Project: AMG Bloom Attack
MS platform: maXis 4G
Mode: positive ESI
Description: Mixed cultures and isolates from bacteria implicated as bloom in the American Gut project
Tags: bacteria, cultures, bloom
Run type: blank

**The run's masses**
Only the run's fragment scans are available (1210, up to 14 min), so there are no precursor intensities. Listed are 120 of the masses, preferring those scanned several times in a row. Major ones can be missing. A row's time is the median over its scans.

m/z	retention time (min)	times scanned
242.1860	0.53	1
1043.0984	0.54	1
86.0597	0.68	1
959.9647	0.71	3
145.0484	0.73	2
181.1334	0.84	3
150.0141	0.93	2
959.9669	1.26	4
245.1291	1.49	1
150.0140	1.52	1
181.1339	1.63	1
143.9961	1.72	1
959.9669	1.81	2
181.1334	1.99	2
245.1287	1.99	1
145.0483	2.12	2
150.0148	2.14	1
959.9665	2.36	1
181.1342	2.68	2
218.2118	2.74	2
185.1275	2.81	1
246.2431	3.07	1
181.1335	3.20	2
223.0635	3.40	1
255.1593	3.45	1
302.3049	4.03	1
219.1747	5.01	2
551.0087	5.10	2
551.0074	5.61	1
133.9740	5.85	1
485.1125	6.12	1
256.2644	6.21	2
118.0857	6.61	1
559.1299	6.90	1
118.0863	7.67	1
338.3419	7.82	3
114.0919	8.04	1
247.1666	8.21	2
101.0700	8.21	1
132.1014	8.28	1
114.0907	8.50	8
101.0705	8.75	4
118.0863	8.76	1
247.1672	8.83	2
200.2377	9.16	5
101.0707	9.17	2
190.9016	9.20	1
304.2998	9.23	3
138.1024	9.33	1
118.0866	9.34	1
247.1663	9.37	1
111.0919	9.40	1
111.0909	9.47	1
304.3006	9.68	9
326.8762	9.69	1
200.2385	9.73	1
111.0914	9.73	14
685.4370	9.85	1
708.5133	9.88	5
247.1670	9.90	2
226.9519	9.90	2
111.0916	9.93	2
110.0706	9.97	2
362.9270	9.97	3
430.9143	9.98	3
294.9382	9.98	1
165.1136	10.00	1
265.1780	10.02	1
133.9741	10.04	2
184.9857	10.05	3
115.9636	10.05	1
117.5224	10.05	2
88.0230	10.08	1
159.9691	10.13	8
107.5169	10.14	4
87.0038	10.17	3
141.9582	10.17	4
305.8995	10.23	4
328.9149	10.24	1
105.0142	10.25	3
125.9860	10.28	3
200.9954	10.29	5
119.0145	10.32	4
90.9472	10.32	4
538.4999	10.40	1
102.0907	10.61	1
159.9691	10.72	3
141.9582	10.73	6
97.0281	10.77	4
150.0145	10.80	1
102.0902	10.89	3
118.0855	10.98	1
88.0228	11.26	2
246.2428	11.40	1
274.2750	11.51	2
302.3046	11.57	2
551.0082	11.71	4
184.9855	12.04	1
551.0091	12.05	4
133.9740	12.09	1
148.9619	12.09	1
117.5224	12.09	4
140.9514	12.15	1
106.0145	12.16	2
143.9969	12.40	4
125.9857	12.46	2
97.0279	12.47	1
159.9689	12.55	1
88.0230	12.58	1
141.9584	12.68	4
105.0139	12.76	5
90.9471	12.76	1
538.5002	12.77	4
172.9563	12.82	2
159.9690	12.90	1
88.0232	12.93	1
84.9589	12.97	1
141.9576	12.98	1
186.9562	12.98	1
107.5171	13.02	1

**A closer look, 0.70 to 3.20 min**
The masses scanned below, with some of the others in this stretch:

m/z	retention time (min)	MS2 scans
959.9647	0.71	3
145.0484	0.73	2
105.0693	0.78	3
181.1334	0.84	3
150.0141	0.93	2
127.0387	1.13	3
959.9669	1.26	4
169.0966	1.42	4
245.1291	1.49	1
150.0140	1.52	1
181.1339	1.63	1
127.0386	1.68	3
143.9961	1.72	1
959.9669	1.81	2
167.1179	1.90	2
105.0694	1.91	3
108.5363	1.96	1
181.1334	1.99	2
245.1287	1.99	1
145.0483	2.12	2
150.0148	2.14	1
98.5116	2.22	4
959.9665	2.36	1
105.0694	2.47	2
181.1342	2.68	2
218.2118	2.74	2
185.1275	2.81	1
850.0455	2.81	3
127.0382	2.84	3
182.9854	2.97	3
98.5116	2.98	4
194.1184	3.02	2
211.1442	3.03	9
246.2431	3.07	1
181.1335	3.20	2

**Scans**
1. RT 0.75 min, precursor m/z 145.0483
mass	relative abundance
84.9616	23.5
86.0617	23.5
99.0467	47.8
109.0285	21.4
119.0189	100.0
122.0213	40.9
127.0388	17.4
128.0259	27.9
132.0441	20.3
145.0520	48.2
Tentative composition C6H9O4+. This scan alone may not settle the call. Much of the strong signal is not assigned to this ion.

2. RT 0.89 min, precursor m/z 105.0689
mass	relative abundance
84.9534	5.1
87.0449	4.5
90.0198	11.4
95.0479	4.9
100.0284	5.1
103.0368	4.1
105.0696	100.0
The ion is C8H9+. This scan alone may not settle the call.

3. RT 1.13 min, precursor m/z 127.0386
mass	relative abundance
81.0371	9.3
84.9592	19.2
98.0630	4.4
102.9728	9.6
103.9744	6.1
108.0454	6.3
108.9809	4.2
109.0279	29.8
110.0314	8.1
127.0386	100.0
Losses from the precursor: H2O to 109.0279. Tentative composition C6H7O3+. This scan alone may not settle the call.

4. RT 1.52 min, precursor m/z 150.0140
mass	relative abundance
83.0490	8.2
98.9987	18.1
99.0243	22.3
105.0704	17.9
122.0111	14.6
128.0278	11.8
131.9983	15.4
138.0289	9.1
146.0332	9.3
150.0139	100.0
Unknown.

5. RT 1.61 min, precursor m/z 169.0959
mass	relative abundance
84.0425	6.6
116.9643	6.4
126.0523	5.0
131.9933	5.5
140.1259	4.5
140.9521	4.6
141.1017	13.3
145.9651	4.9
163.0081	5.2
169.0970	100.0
Losses from the precursor: CO to 141.1017.

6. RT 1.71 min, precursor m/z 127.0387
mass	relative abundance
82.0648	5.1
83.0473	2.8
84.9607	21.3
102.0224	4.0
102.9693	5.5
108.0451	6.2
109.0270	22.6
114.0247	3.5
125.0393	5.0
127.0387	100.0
Losses from the precursor: H2O to 109.0270. Assigned ions: 109.0270 C6H5O2+, 83.0473 C5H7O+. Tentative composition C6H7O3+.

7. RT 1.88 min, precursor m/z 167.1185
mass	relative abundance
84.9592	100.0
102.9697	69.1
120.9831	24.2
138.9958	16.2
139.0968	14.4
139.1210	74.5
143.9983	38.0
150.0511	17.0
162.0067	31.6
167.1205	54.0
Unknown.

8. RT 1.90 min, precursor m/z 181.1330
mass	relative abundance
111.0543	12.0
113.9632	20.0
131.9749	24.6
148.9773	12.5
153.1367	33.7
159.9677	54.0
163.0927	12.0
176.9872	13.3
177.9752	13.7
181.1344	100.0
Losses from the precursor: CO to 153.1367.

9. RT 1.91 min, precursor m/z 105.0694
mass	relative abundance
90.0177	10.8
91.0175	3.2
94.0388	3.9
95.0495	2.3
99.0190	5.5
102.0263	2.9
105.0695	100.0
Tentative composition C8H9+.

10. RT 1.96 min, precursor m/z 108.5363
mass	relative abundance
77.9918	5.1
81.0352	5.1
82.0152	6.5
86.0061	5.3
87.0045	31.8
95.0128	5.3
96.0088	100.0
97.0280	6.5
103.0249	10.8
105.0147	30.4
Unknown.

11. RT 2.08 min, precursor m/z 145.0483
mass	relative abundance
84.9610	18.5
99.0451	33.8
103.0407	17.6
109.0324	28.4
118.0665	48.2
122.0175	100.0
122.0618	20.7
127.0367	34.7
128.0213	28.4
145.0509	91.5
Losses from the precursor: NH3 to 128.0213, H2O to 127.0367.

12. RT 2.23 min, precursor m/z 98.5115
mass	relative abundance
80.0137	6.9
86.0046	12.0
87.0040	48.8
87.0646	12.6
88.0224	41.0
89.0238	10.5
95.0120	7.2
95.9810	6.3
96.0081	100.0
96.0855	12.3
No annotation.

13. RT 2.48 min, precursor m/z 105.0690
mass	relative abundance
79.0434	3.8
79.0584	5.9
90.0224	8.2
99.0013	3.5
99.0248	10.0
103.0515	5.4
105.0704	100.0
The ion is C8H9+.

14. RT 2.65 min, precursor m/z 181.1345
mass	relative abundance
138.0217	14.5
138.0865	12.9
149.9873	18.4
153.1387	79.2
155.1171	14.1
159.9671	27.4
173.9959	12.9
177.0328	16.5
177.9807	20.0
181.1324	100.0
Losses from the precursor: CO to 153.1387.

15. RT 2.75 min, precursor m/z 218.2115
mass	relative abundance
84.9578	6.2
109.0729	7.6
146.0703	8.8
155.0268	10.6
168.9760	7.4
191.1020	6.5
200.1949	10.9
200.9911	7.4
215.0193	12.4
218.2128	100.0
Tentative composition C12H28NO2+. This scan alone may not settle the call.

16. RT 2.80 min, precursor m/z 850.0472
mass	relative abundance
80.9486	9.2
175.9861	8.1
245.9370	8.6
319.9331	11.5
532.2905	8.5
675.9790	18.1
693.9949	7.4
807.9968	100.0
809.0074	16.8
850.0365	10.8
Losses from the precursor: C3H6 to 807.9968.

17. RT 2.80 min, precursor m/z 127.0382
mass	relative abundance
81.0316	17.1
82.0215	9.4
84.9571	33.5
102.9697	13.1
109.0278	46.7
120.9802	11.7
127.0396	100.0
Losses from the precursor: H2O to 109.0278, CH2O2 to 81.0316. The ion is C6H7O3+.

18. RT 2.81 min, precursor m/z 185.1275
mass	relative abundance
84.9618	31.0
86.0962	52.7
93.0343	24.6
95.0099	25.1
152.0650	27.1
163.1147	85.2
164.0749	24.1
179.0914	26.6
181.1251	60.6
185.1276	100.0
Tentative composition C9H17N2O2+. This scan alone may not settle the call. Much of the strong signal is not assigned to this ion.

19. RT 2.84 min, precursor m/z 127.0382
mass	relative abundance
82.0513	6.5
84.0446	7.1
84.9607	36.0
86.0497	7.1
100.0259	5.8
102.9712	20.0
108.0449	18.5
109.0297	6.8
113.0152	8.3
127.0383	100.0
The ion is C6H7O3+. This scan alone may not settle the call.

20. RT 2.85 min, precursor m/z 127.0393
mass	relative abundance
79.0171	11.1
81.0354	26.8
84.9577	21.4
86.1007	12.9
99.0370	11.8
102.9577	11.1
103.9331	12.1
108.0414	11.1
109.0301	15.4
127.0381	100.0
The ion is C6H7O3+. This scan alone may not settle the call.

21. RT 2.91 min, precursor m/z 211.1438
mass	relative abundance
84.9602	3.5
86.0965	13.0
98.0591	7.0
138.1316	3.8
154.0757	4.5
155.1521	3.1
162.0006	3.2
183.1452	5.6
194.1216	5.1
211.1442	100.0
Assigned ions: 98.0591 C5H8NO+, 86.0965 C5H12N+. Tentative composition C11H19N2O2+.

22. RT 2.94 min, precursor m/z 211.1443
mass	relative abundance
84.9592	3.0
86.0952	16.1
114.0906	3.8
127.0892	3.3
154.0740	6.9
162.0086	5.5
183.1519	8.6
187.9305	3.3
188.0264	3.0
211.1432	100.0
Assigned product ions: 114.0906 C6H12NO+, 86.0952 C5H12N+. [M+H]+ of C11H18N2O2; a weak lead is Cyclo(proline-leucine), CC(C)CC1NC(=O)C2CCCN2C1=O or something close to it.

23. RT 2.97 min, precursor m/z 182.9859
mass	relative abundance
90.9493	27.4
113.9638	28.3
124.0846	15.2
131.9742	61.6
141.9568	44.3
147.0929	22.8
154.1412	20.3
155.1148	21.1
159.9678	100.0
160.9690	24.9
No annotation.

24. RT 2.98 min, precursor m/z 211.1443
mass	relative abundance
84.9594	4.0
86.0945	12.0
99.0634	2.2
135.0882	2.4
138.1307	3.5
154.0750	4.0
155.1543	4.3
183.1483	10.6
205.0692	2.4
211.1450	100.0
Losses from the precursor: CO to 183.1483. Fragments: 183.1483 C10H19N2O+, 155.1543 C9H19N2+. Tentative composition C11H19N2O2+.

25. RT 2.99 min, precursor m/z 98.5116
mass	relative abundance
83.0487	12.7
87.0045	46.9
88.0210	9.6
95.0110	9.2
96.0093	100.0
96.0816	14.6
Not annotated.

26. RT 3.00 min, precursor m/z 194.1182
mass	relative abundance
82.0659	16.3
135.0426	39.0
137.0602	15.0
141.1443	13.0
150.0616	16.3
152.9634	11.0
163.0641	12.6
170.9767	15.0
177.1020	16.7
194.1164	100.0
Assigned product ions: 137.0602 C8H9O2+, 135.0426 C8H7O2+, 82.0659 C5H8N+. Likely formula C11H15NO2 ([M+H]+, ion C11H16NO2+).

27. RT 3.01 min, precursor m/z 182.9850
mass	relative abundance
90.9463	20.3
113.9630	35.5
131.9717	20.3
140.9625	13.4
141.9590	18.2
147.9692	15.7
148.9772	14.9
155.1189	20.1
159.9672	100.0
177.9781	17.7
No confident match or formula.

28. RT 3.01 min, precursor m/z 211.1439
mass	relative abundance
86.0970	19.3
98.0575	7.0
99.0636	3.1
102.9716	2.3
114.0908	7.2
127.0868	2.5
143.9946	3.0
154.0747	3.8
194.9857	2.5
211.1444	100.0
Assigned product ions: 114.0908 C6H12NO+, 86.0970 C5H12N+. Tentative composition C11H19N2O2+.

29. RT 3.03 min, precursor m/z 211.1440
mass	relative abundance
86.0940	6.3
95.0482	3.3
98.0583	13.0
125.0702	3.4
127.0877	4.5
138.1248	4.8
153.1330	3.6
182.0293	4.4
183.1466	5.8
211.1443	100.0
Peaks explained: 127.0877 C6H11N2O+, 125.0702 C6H9N2O+, 98.0583 C5H8NO+, 95.0482 C6H7O+. [M+H]+ of C11H18N2O2; a weak lead is Cyclo(proline-leucine), CC(C)CC1NC(=O)C2CCCN2C1=O or something close to it.

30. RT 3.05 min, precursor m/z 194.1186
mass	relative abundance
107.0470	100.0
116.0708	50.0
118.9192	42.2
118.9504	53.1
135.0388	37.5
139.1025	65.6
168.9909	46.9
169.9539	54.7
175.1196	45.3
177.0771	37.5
Losses from the precursor: C6H6 to 116.0708.

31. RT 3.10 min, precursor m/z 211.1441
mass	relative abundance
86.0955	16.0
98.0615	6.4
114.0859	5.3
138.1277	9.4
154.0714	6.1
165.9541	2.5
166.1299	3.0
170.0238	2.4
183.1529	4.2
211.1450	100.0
Peaks explained: 138.1277 C9H16N+, 86.0955 C5H12N+. [M+H]+ of C11H18N2O2; a weak lead is Cyclo(proline-leucine), CC(C)CC1NC(=O)C2CCCN2C1=O or something close to it.

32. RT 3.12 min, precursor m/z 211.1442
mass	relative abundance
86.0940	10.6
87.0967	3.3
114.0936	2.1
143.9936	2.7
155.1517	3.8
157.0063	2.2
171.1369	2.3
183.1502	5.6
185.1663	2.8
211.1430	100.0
Losses from the precursor: CO to 183.1502. Peaks explained: 183.1502 C10H19N2O+, 171.1369 C10H19O2+. Tentative composition C11H19N2O2+.

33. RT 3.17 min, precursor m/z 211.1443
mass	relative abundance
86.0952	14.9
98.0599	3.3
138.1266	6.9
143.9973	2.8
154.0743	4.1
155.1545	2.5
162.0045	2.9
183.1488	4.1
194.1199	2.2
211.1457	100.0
Losses from the precursor: CO to 183.1488. Assigned ions: 183.1488 C10H19N2O+, 138.1266 C9H16N+, 98.0599 C5H8NO+, 86.0952 C5H12N+. [M+H]+ of C11H18N2O2; a weak lead is Cyclo(proline-leucine), CC(C)CC1NC(=O)C2CCCN2C1=O or something close to it. Class: Carboxylic acids and derivatives.

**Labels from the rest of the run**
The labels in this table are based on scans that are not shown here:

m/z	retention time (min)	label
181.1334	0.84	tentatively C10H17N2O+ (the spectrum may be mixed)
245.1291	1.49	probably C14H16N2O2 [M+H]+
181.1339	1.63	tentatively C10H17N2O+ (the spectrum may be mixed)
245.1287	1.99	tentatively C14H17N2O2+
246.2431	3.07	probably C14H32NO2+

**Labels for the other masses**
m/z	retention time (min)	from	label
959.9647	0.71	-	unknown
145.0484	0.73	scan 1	tentatively C6H9O4+ (the spectrum may be mixed)
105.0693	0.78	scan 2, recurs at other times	probably C8H9+ (perhaps background, or a peak's tail)
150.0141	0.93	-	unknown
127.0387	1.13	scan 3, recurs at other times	tentatively C6H7O3+ (perhaps background, or a peak's tail)
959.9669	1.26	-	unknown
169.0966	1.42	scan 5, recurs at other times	unknown (perhaps background, or a peak's tail)
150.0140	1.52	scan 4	unknown
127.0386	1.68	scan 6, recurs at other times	tentatively C6H7O3+ (perhaps background, or a peak's tail)
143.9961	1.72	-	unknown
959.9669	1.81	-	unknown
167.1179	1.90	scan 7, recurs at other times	unknown (perhaps background, or a peak's tail)
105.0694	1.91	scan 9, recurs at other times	tentatively C8H9+ (perhaps background, or a peak's tail)
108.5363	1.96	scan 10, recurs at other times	unknown (perhaps background, or a peak's tail)
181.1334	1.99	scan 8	unknown
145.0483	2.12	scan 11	unknown
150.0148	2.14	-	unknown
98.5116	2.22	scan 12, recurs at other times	unknown (perhaps background, or a peak's tail)
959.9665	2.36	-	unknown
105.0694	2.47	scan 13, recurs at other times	probably C8H9+ (perhaps background, or a peak's tail)
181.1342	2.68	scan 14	unknown
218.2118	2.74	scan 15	tentatively C12H28NO2+
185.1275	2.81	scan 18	tentatively C9H17N2O2+ (the spectrum may be mixed)
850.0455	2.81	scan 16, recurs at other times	unknown (perhaps background, or a peak's tail)
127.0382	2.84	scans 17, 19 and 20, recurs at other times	probably C6H7O3+ (perhaps background, or a peak's tail)
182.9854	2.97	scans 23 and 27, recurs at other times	unknown (perhaps background, or a peak's tail)
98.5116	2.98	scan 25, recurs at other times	unknown (perhaps background, or a peak's tail)
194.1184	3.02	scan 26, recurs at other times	probably C11H15NO2 [M+H]+ (perhaps background, or a peak's tail)
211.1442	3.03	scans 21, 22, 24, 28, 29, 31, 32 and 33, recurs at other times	tentatively Cyclo(proline-leucine) or an isomer, C11H18N2O2 [M+H]+ (perhaps background, or a peak's tail)
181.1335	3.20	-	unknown